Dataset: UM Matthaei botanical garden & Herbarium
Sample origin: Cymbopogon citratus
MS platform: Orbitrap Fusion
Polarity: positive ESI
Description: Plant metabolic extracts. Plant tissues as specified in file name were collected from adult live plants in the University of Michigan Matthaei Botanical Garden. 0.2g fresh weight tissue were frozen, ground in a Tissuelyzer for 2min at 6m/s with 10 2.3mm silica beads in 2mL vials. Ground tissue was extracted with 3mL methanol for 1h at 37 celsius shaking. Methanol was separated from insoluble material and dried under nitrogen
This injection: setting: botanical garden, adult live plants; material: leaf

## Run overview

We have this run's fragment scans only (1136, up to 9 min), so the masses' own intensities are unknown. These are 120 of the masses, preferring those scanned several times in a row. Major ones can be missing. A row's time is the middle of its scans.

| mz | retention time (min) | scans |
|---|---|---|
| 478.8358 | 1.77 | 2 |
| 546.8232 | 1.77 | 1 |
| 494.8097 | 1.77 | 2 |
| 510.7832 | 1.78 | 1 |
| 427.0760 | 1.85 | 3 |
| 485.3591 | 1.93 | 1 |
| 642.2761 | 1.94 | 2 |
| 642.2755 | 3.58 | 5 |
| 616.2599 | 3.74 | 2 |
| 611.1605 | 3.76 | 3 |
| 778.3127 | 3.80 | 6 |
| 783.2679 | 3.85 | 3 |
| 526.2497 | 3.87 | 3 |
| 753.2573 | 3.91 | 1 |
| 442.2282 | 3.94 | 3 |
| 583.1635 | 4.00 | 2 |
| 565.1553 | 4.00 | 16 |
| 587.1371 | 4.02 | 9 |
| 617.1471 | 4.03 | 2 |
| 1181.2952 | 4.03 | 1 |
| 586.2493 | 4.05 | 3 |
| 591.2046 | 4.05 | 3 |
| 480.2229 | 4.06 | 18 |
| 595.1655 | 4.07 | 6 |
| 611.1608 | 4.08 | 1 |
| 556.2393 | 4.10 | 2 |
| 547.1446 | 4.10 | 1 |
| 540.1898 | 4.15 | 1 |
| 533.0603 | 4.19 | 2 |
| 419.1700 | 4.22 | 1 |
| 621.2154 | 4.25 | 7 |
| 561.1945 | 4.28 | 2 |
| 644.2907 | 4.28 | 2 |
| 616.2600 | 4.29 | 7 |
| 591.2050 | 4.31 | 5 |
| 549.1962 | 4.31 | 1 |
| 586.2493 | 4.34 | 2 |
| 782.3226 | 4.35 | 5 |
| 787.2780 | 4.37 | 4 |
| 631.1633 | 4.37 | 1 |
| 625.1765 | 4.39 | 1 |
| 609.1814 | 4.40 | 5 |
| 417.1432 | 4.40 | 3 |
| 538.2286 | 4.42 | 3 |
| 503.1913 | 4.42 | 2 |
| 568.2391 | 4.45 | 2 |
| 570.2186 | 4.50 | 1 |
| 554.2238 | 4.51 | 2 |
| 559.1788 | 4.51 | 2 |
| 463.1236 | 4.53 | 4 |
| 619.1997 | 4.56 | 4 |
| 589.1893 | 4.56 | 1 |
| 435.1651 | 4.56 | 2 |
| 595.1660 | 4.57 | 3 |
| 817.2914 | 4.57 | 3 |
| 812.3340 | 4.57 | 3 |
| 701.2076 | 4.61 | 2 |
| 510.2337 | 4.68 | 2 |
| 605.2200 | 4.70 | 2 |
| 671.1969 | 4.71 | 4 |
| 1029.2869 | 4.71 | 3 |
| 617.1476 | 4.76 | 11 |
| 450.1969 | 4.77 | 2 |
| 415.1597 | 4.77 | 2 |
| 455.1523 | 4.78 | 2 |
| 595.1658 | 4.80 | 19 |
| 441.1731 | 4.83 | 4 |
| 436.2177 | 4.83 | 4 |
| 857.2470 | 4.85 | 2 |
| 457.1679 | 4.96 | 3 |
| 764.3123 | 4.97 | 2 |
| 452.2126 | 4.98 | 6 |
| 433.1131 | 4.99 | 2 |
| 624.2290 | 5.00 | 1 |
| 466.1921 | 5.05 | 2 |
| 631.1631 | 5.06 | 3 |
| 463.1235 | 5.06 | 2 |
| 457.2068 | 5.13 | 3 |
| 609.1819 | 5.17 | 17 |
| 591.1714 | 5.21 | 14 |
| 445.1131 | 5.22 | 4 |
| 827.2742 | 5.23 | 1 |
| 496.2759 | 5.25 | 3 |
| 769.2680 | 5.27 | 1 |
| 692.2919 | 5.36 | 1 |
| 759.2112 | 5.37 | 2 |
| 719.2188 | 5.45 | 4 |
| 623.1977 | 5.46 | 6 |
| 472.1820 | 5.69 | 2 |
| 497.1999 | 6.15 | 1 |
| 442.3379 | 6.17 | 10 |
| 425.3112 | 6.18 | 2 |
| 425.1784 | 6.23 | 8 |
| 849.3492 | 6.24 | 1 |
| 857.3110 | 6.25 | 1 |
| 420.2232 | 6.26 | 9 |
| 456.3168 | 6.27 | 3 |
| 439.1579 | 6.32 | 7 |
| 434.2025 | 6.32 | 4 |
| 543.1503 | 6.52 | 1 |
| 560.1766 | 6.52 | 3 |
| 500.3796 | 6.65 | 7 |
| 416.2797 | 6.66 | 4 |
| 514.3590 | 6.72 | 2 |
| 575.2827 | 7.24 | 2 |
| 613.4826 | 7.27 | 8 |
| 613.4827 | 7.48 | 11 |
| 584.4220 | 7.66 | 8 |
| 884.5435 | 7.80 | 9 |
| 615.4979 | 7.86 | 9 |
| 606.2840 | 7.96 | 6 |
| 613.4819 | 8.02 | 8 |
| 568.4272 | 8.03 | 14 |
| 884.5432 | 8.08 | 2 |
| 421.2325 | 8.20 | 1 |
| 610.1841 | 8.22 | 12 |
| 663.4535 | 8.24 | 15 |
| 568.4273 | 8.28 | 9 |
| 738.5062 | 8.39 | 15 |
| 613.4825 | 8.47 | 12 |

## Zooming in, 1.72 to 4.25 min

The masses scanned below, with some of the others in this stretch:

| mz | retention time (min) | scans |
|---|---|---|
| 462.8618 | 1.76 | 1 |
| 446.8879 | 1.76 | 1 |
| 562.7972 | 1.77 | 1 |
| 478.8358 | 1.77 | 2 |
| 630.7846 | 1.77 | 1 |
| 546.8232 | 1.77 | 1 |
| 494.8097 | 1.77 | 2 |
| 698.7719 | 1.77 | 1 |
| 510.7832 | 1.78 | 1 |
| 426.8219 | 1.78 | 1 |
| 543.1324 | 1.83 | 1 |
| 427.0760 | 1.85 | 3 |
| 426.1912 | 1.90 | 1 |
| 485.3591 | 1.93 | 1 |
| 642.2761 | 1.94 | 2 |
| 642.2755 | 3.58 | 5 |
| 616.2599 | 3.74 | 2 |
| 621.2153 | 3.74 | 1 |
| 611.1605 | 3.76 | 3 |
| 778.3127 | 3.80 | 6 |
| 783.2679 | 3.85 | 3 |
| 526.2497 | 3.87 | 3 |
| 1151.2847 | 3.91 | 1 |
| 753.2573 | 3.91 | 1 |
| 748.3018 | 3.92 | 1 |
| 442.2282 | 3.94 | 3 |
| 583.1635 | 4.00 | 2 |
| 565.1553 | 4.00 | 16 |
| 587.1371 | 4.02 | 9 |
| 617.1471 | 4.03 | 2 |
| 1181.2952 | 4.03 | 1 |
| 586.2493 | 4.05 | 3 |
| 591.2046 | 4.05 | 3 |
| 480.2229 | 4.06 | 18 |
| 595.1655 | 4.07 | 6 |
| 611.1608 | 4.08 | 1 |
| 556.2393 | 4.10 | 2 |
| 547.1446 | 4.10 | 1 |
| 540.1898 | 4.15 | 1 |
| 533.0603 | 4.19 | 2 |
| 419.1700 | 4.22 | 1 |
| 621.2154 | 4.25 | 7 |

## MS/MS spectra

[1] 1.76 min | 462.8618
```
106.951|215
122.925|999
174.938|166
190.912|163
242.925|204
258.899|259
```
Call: Reads as inorganic or metal-containing ion.

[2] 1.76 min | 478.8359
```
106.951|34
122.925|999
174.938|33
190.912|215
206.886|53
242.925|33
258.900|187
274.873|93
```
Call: Reads as inorganic or metal-containing ion.

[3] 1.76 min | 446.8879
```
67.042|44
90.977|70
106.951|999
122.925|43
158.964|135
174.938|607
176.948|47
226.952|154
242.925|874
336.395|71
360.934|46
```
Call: Reads as inorganic or metal-containing ion.

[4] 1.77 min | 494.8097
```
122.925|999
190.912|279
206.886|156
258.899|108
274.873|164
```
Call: Reads as inorganic or metal-containing ion.

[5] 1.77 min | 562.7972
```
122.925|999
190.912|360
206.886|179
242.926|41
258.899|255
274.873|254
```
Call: Reads as inorganic or metal-containing ion.

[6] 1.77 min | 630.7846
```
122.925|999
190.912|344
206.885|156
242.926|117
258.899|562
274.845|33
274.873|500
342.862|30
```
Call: Reads as inorganic or metal-containing ion.

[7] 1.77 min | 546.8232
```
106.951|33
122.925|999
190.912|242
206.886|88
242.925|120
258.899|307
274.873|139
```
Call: Reads as inorganic or metal-containing ion.

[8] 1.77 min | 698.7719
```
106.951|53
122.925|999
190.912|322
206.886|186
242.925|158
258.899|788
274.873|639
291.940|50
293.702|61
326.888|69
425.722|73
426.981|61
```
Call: Reads as inorganic or metal-containing ion.

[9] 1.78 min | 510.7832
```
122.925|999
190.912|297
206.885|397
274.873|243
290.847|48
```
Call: Reads as inorganic or metal-containing ion.

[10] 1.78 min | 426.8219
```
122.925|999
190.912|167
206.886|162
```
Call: Reads as inorganic or metal-containing ion.

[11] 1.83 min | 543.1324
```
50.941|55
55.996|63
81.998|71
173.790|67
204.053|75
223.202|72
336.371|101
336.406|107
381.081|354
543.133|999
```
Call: The ion is C21H28NaO15+. This scan alone may not settle the call.

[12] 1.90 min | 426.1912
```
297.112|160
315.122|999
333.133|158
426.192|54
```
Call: Ion formula probably C24H28NO6+. Another ion of the same compound would help confirm this.
Peaks: 297.112 = C18H17O4+ (loss of C6H11NO2); 315.122 = C18H19O5+ (loss of C6H9NO); 333.133 = C18H21O6+ (loss of C6H7N); 426.192 = C24H28NO6+ precursor

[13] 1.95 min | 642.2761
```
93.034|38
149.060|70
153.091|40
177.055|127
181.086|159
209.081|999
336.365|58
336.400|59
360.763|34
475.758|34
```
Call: Ion C30H44NO14+, likely [M+NH4]+ of C30H40O14; structure open.
Peaks: 149.060 = C9H9O2+; 153.091 = C9H13O2+; 177.055 = C10H9O3+; 181.086 = C10H13O3+; 209.081 = C11H13O4+

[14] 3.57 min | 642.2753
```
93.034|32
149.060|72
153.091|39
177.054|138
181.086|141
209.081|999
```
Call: Ion C30H44NO14+, likely [M+NH4]+ of C30H40O14; structure open.
Peaks: 149.060 = C9H9O2+; 177.054 = C10H9O3+; 181.086 = C10H13O3+; 209.081 = C11H13O4+

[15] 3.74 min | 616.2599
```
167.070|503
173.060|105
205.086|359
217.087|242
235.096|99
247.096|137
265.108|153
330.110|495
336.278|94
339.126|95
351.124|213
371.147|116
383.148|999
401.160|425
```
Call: Ion C28H42NO14+, likely [M+NH4]+ of C28H38O14; structure open. Class: Lignan glycosides.
Peaks: 167.070 = C9H11O3+; 173.060 = C11H9O2+; 205.086 = C12H13O3+; 217.087 = C13H13O3+; 235.096 = C13H15O4+; 247.096 = C14H15O4+; 265.108 = C14H17O5+; 330.110 = C18H18O6+•

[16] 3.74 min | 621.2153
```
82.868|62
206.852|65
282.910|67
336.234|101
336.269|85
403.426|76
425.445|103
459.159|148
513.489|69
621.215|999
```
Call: Elutes with scan 15, and the two masses fit one molecule, C28H38O14, as [M+NH4]+ there and [M+Na]+ here. That would make the ion C28H38NaO14+.

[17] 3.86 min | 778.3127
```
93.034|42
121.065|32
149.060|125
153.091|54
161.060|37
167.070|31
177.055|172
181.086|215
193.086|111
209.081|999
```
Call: Ion C34H52NO19+, likely [M+NH4]+ of C34H48O19; structure open.
Peaks: 93.034 = C6H5O+; 149.060 = C9H9O2+; 153.091 = C9H13O2+; 177.055 = C10H9O3+; 181.086 = C10H13O3+; 193.086 = C11H13O3+; 209.081 = C11H13O4+

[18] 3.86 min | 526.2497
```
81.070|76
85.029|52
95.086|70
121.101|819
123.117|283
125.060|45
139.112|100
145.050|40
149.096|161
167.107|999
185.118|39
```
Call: [M+NH4]+ of C22H36O13; a weak lead is CC(=CCOC1OC(CO)C(O)C(O)C1O)CCC=C(C)C(=O)OC1OC(CO)C(O)C(O)C1O or something close to it.
Candidates for C22H36O13 [M+NH4]+, with the chance of each: CC(=CCOC1OC(CO)C(O)C(O)C1O)CCC=C(C)C(=O)OC1OC(CO)C(O)C(O)C1O: 20%; 6-O-Oleuropeoylsucrose, CC(C)(O)C1CC=C(C(=O)OCC2OC(OC3(CO)OC(CO)C(O)C3O)C(O)C(O)C2O)CC1: 3%; other: 77%
Peaks: 81.070 = C6H9+; 85.029 = C4H5O2+; 95.086 = C7H11+; 121.101 = C9H13+; 123.117 = C9H15+; 125.060 = C7H9O2+; 139.112 = C9H15O+; 145.050 = C6H9O4+; 149.096 = C10H13O+; 167.107 = C10H15O2+

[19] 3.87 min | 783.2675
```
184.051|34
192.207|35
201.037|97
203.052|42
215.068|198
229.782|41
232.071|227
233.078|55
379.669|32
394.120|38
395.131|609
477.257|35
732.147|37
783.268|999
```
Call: Appears at about the same time as scan 17, and the two masses fit one molecule, C34H48O19, as [M+NH4]+ there and [M+Na]+ here. [M+Na]+ of C34H48O19; a weak lead is COc1cc(C(OC2OC(CO)C(O)C(O)C2O)C(CO)Oc2c(OC)cc(C=CCOC3OC(CO)C(O)C(O)C3O)cc2OC)cc(OC)c1O or something close to it.
Candidates for C34H48O19 [M+Na]+, with the chance of each: COc1cc(C(OC2OC(CO)C(O)C(O)C2O)C(CO)Oc2c(OC)cc(C=CCOC3OC(CO)C(O)C(O)C3O)cc2OC)cc(OC)c1O: 12%; COc1cc(C(O)C(COC2OC(CO)C(O)C(O)C2O)Oc2c(OC)cc(C=CCOC3OC(CO)C(O)C(O)C3O)cc2OC)cc(OC)c1O (in silico): 3%; other: 85%
Peaks: 201.037 = C6H10NaO6+; 215.068 = C11H12NaO3+; 232.071 = C11H13NaO4+•; 233.078 = C11H14NaO4+; 395.131 = C17H24NaO9+; 477.257 = C19H41O13+; 783.268 = C34H48NaO19+ precursor

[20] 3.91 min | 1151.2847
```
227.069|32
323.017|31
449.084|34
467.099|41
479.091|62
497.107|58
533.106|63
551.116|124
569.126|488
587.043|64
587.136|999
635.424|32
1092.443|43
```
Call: The ion is C52H56NaO28+. Some main peaks are unassigned, so the spectrum may be mixed.

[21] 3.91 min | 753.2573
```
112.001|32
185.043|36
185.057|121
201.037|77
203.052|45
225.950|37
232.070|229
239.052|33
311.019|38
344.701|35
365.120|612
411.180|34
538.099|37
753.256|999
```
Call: Ion formula probably C33H46NaO18+.
Peaks: 185.043 = C6H10NaO5+; 185.057 = C10H10NaO2+; 201.037 = C6H10NaO6+; 203.052 = C6H12NaO6+; 232.070 = C11H13NaO4+•; 239.052 = C9H12NaO6+; 365.120 = C16H22NaO8+; 753.256 = C33H46NaO18+ precursor

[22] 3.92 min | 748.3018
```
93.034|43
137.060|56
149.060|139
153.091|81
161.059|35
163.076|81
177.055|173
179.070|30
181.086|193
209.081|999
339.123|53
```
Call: Ion C33H50NO18+, likely [M+NH4]+ of C33H46O18; structure open.
Peaks: 93.034 = C6H5O+; 137.060 = C8H9O2+; 149.060 = C9H9O2+; 153.091 = C9H13O2+; 163.076 = C10H11O2+; 177.055 = C10H9O3+; 181.086 = C10H13O3+; 209.081 = C11H13O4+; 339.123 = C20H19O5+

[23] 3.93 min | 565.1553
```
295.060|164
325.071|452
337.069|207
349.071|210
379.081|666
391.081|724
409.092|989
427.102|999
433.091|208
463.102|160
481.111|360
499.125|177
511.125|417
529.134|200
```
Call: Isoschaftoside, C26H28O14, [M+H]+, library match (level 2). SMILES O=c1cc(-c2ccc(O)cc2)oc2c(C3OC(CO)C(O)C(O)C3O)c(O)c(C3OCC(O)C(O)C3O)c(O)c12 Alternative with the same formula: Schaftoside (O=c1cc(-c2ccc(O)cc2)oc2c(C3OCC(O)C(O)C3O)c(O)c(C3OC(CO)C(O)C(O)C3O)c(O)c12). Class: Phenylpropanoids and polyketides / Flavonoids.
Peaks: 295.060 = C17H11O5+; 325.071 = C18H13O6+; 427.102 = C22H19O9+ (loss of C4H10O5); 433.091 = C24H17O8+; 463.102 = C25H19O9+; 481.111 = C25H21O10+; 499.125 = C25H23O11+; 511.125 = C26H23O11+ (loss of 3 H2O); 529.134 = C26H25O12+ (loss of 2 H2O)

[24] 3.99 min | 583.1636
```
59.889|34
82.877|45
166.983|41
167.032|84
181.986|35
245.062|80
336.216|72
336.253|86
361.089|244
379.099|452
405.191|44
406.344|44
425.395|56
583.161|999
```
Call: [M+Na]+ of C24H32O15; a weak lead is COc1cc(C=CC(=O)OC2C(O)C(CO)OC2(CO)OC2OC(COC(C)=O)C(O)C(O)C2O)ccc1O or something close to it. Class: Cinnamic acids and derivatives.
Candidates for C24H32O15 [M+Na]+, with the chance of each: COc1cc(C=CC(=O)OC2C(O)C(CO)OC2(CO)OC2OC(COC(C)=O)C(O)C(O)C2O)ccc1O: 18%; COc1cc(C=CC(=O)OCC2OC(CO)(OC3OC(COC(C)=O)C(O)C(O)C3O)C(O)C2O)ccc1O: 9%; COc1cc(C=CC(=O)OC2C(O)C(CO)OC2(CO)OC2OC(CO)C(O)C(O)C2OC(C)=O)ccc1O (in silico): 6%; other: 67%
Peaks: 167.032 = C6H8NaO4+; 245.062 = C8H14NaO7+; 361.089 = C16H18NaO8+; 379.099 = C16H20NaO9+; 583.161 = C24H32NaO15+ precursor

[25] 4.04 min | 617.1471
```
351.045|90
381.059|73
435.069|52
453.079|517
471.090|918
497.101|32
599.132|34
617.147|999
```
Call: [M+Na]+ of C27H30O15; probably 2''-O-rhamnosylisoorietin, CC1OC(OC2C(c3c(O)cc4oc(-c5ccc(O)c(O)c5)cc(=O)c4c3O)OC(CO)C(O)C2O)C(O)C(O)C1O or a near isomer.
Candidates for C27H30O15 [M+Na]+, with the chance of each: 2''-O-rhamnosylisoorietin, CC1OC(OC2C(c3c(O)cc4oc(-c5ccc(O)c(O)c5)cc(=O)c4c3O)OC(CO)C(O)C2O)C(O)C(O)C1O: 26%; Orientin 2''-O-rhamnoside, CC1OC(OC2C(c3c(O)cc(O)c4c(=O)cc(-c5ccc(O)c(O)c5)oc34)OC(CO)C(O)C2O)C(O)C(O)C1O: 6%; CC1OC(OC2C(c3c(O)cc(O)c4c(=O)c(O)c(-c5ccc(O)cc5)oc34)OC(CO)C(O)C2O)C(O)C(O)C1O: 3%; other: 65%
Peaks: 435.069 = C21H16NaO9+ (loss of C6H14O6); 453.079 = C21H18NaO10+ (loss of C6H12O5); 471.090 = C21H20NaO11+ (loss of C6H10O4); 617.147 = C27H30NaO15+ precursor

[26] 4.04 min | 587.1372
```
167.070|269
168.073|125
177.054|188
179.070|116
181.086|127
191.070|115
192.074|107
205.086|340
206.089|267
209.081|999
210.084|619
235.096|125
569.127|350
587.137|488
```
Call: Comes out with scan 23, and together they fit one molecule, C26H28O14, as [M+H]+ there and [M+Na]+ here. Going by this scan only: [M+Na]+ of C26H28O14; a weak lead is Apigenin 6-C-glucoside 8-C-arabinoside, O=c1cc(-c2ccc(O)cc2)oc2c(C3OC(CO)C(O)C3O)c(O)c(C3OC(CO)C(O)C(O)C3O)c(O)c12 or something close to it. Class: Flavonoids.
Peaks: 167.070 = C9H11O3+; 177.054 = C10H9O3+; 179.070 = C10H11O3+; 181.086 = C10H13O3+; 191.070 = C11H11O3+; 205.086 = C12H13O3+; 209.081 = C11H13O4+; 235.096 = C13H15O4+; 569.127 = C26H26NaO13+ (loss of H2O); 587.137 = C26H28NaO14+ precursor

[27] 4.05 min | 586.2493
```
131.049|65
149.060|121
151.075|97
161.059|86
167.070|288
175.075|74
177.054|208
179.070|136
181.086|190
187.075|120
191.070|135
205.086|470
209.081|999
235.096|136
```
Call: [M+NH4]+ of C27H36O13; a weak lead is COc1cc(C=CCO)ccc1OC(CO)C(OC1OC(CO)C(O)C(O)C1O)c1cc(OC)c(O)c(OC)c1 or something close to it.
Candidates for C27H36O13 [M+NH4]+, with the chance of each: COc1cc(C=CCO)ccc1OC(CO)C(OC1OC(CO)C(O)C(O)C1O)c1cc(OC)c(O)c(OC)c1: 15%; COc1cc(C=CCO)ccc1OC(CO)C(O)c1cc(OC)c(OC2OC(CO)C(O)C(O)C2O)c(OC)c1: 7%; Guaiacylglycerol beta-sinapyl ether 7-O-glucoside, COc1cc(C(OC2OC(CO)C(O)C(O)C2O)C(CO)Oc2c(OC)cc(C=CCO)cc2OC)ccc1O: 4%; Citrusin B, COc1cc(C(O)C(CO)Oc2c(OC)cc(C=CCO)cc2OC)ccc1OC1OC(CO)C(O)C(O)C1O: 3%; other: 71%
Peaks: 131.049 = C9H7O+; 149.060 = C9H9O2+; 151.075 = C9H11O2+; 161.059 = C10H9O2+; 167.070 = C9H11O3+; 175.075 = C11H11O2+; 177.054 = C10H9O3+; 179.070 = C10H11O3+; 181.086 = C10H13O3+; 187.075 = C12H11O2+; 191.070 = C11H11O3+; 205.086 = C12H13O3+; 209.081 = C11H13O4+; 235.096 = C13H15O4+

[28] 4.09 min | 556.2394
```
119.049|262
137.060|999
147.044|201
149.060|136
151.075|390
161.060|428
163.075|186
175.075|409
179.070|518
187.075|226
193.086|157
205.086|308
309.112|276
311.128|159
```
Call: [M+NH4]+ of C26H34O12; a weak lead is COc1cc(C(OC2OC(CO)C(O)C(O)C2O)C(CO)Oc2ccc(C=CCO)cc2OC)ccc1O or something close to it.
Peaks: 119.049 = C8H7O+; 137.060 = C8H9O2+; 147.044 = C9H7O2+; 149.060 = C9H9O2+; 151.075 = C9H11O2+; 161.060 = C10H9O2+; 163.075 = C10H11O2+; 175.075 = C11H11O2+; 179.070 = C10H11O3+; 187.075 = C12H11O2+; 193.086 = C11H13O3+; 205.086 = C12H13O3+

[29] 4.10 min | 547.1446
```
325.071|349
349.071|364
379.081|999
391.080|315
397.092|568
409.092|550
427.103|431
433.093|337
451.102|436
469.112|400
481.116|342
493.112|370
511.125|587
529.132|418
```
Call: [M+H-H2O]+ of C26H28O14; probably Isoschaftoside, O=c1cc(-c2ccc(O)cc2)oc2c(C3OC(CO)C(O)C(O)C3O)c(O)c(C3OCC(O)C(O)C3O)c(O)c12 or a near isomer. Class: Flavonoids.
Peaks: 325.071 = C18H13O6+; 349.071 = C20H13O6+ (loss of C6H14O7); 379.081 = C21H15O7+ (loss of C5H12O6); 397.092 = C21H17O8+ (loss of C5H10O5); 409.092 = C22H17O8+ (loss of C4H10O5); 427.103 = C22H19O9+ (loss of C4H8O4); 433.093 = C24H17O8+; 451.102 = C24H19O9+; 469.112 = C24H21O10+ (loss of C2H6O3); 493.112 = C26H21O10+ (loss of 3 H2O); 511.125 = C26H23O11+ (loss of 2 H2O)

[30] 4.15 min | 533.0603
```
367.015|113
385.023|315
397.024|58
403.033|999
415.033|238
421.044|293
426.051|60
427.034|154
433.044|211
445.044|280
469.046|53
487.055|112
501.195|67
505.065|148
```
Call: Mass differences fit CO to 505.065, CH2O2 to 487.055. Ranked ion formulas (unconfirmed): C14H22NaO20+, score 0.35; C22H23Cl2O11+, score 0.12.

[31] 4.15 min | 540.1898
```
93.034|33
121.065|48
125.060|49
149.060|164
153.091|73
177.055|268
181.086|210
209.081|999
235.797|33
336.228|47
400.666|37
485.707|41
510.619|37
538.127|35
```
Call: Ranked ion formulas (unconfirmed): C19H35NNaO15+, score 0.38; C21H34NO15+, score 0.18.

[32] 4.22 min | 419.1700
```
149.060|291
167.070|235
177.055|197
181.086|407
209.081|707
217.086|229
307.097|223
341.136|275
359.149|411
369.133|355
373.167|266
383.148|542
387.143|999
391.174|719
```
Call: The ion is C22H27O8+.
Peaks: 149.060 = C9H9O2+; 167.070 = C9H11O3+; 177.055 = C10H9O3+; 181.086 = C10H13O3+; 209.081 = C11H13O4+; 217.086 = C13H13O3+; 307.097 = C19H15O4+; 359.149 = C20H23O6+ (loss of C2H4O2); 369.133 = C21H21O6+; 373.167 = C21H25O6+ (loss of CH2O2); 383.148 = C22H23O6+ (loss of 2 H2O); 387.143 = C21H23O7+ (loss of CH4O); 391.174 = C21H27O7+ (loss of CO)

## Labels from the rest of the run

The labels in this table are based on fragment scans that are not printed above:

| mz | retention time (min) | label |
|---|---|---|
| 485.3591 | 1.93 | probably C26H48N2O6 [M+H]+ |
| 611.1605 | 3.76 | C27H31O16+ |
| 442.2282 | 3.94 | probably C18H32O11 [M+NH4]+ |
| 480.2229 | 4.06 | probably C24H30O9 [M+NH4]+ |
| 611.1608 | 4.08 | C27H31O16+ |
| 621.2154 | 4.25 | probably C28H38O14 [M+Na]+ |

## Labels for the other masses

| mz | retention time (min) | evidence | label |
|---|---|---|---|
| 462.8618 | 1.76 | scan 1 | probably an inorganic or metal-containing ion |
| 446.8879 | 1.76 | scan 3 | probably an inorganic or metal-containing ion |
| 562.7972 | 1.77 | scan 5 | probably an inorganic or metal-containing ion |
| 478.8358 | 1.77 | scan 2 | probably an inorganic or metal-containing ion |
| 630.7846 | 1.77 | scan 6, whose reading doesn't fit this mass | unknown |
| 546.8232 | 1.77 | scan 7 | probably an inorganic or metal-containing ion |
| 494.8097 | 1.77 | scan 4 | probably an inorganic or metal-containing ion |
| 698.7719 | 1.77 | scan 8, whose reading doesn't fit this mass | unknown |
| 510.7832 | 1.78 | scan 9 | probably an inorganic or metal-containing ion |
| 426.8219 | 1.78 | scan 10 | probably an inorganic or metal-containing ion |
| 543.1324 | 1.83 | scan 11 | probably C21H28NaO15+ |
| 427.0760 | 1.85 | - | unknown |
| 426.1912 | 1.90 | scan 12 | tentatively C24H28NO6+ |
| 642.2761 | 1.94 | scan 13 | probably C30H40O14 [M+NH4]+ |
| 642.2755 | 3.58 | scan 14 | probably C30H40O14 [M+NH4]+ |
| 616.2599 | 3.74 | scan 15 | probably C28H38O14 [M+NH4]+ |
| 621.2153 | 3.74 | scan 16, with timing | probably [M+Na]+ of the molecule that gives 616.2599 (C28H38O14) |
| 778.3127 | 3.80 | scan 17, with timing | probably [M+NH4]+ of the molecule that gives 783.2679 (C34H48O19) |
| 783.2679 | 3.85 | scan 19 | tentatively COc1cc(C(OC2OC(CO)C(O)C(O)C2O)C(CO)Oc2c(OC)cc(C=CCOC3OC(CO)C(O)C(O)C3O)cc2OC)cc(OC)c1O or an isomer, C34H48O19 [M+Na]+ |
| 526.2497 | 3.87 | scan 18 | tentatively CC(=CCOC1OC(CO)C(O)C(O)C1O)CCC=C(C)C(=O)OC1OC(CO)C(O)C(O)C1O or an isomer, C22H36O13 [M+NH4]+ |
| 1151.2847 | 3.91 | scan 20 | probably C52H56NaO28+ (the spectrum may be mixed) |
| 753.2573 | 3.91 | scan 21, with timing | probably [M+Na]+ of the molecule that gives 748.3018 (C33H46O18) |
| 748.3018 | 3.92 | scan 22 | probably C33H46O18 [M+NH4]+ |
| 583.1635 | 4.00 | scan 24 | tentatively COc1cc(C=CC(=O)OC2C(O)C(CO)OC2(CO)OC2OC(COC(C)=O)C(O)C(O)C2O)ccc1O or an isomer, C24H32O15 [M+Na]+ |
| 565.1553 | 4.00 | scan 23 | putatively Isoschaftoside or an isomer, C26H28O14 [M+H]+ |
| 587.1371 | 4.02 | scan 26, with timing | tentatively Apigenin 6-C-glucoside 8-C-arabinoside or an isomer, C26H28O14 [M+Na]+, though it may just be [M+Na]+ of the molecule that gives 565.1553 (putatively Isoschaftoside or an isomer) |
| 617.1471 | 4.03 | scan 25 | likely 2''-O-rhamnosylisoorietin or an isomer, C27H30O15 [M+Na]+ |
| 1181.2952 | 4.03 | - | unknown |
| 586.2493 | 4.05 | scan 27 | tentatively COc1cc(C=CCO)ccc1OC(CO)C(OC1OC(CO)C(O)C(O)C1O)c1cc(OC)c(O)c(OC)c1 or an isomer, C27H36O13 [M+NH4]+ |
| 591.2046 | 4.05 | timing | probably [M+Na]+ of the molecule that gives 586.2493 (C27H36O13) |
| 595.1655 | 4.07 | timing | probably [M+H]+ of the molecule that gives 617.1471 (likely 2''-O-rhamnosylisoorietin or an isomer) |
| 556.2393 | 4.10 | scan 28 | tentatively COc1cc(C(OC2OC(CO)C(O)C(O)C2O)C(CO)Oc2ccc(C=CCO)cc2OC)ccc1O or an isomer, C26H34O12 [M+NH4]+ |
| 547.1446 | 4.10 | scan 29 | likely Isoschaftoside or an isomer, C26H28O14 [M+H-H2O]+ |
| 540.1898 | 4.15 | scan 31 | unknown |
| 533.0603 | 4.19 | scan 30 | unknown |
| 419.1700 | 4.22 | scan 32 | C22H27O8+ |

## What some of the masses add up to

- At 3.74 min, 2 masses probably come from one molecule, C28H38O14: 616.2599 [M+NH4]+ and 621.2153 [M+Na]+.
- At 3.85 min, 2 masses probably come from one molecule, tentatively COc1cc(C(OC2OC(CO)C(O)C(O)C2O)C(CO)Oc2c(OC)cc(C=CCOC3OC(CO)C(O)C(O)C3O)cc2OC)cc(OC)c1O or an isomer (C34H48O19): 783.2679 [M+Na]+ and 778.3127 [M+NH4]+.
- At 3.92 min, 2 masses probably come from one molecule, C33H46O18: 748.3018 [M+NH4]+ and 753.2573 [M+Na]+.
- At 4.03 min, 2 masses probably come from one molecule, likely 2''-O-rhamnosylisoorietin or an isomer (C27H30O15): 617.1471 [M+Na]+ and 595.1655 [M+H]+.
- At 4.05 min, 2 masses probably come from one molecule, tentatively COc1cc(C=CCO)ccc1OC(CO)C(OC1OC(CO)C(O)C(O)C1O)c1cc(OC)c(O)c(OC)c1 or an isomer (C27H36O13): 586.2493 [M+NH4]+ and 591.2046 [M+Na]+.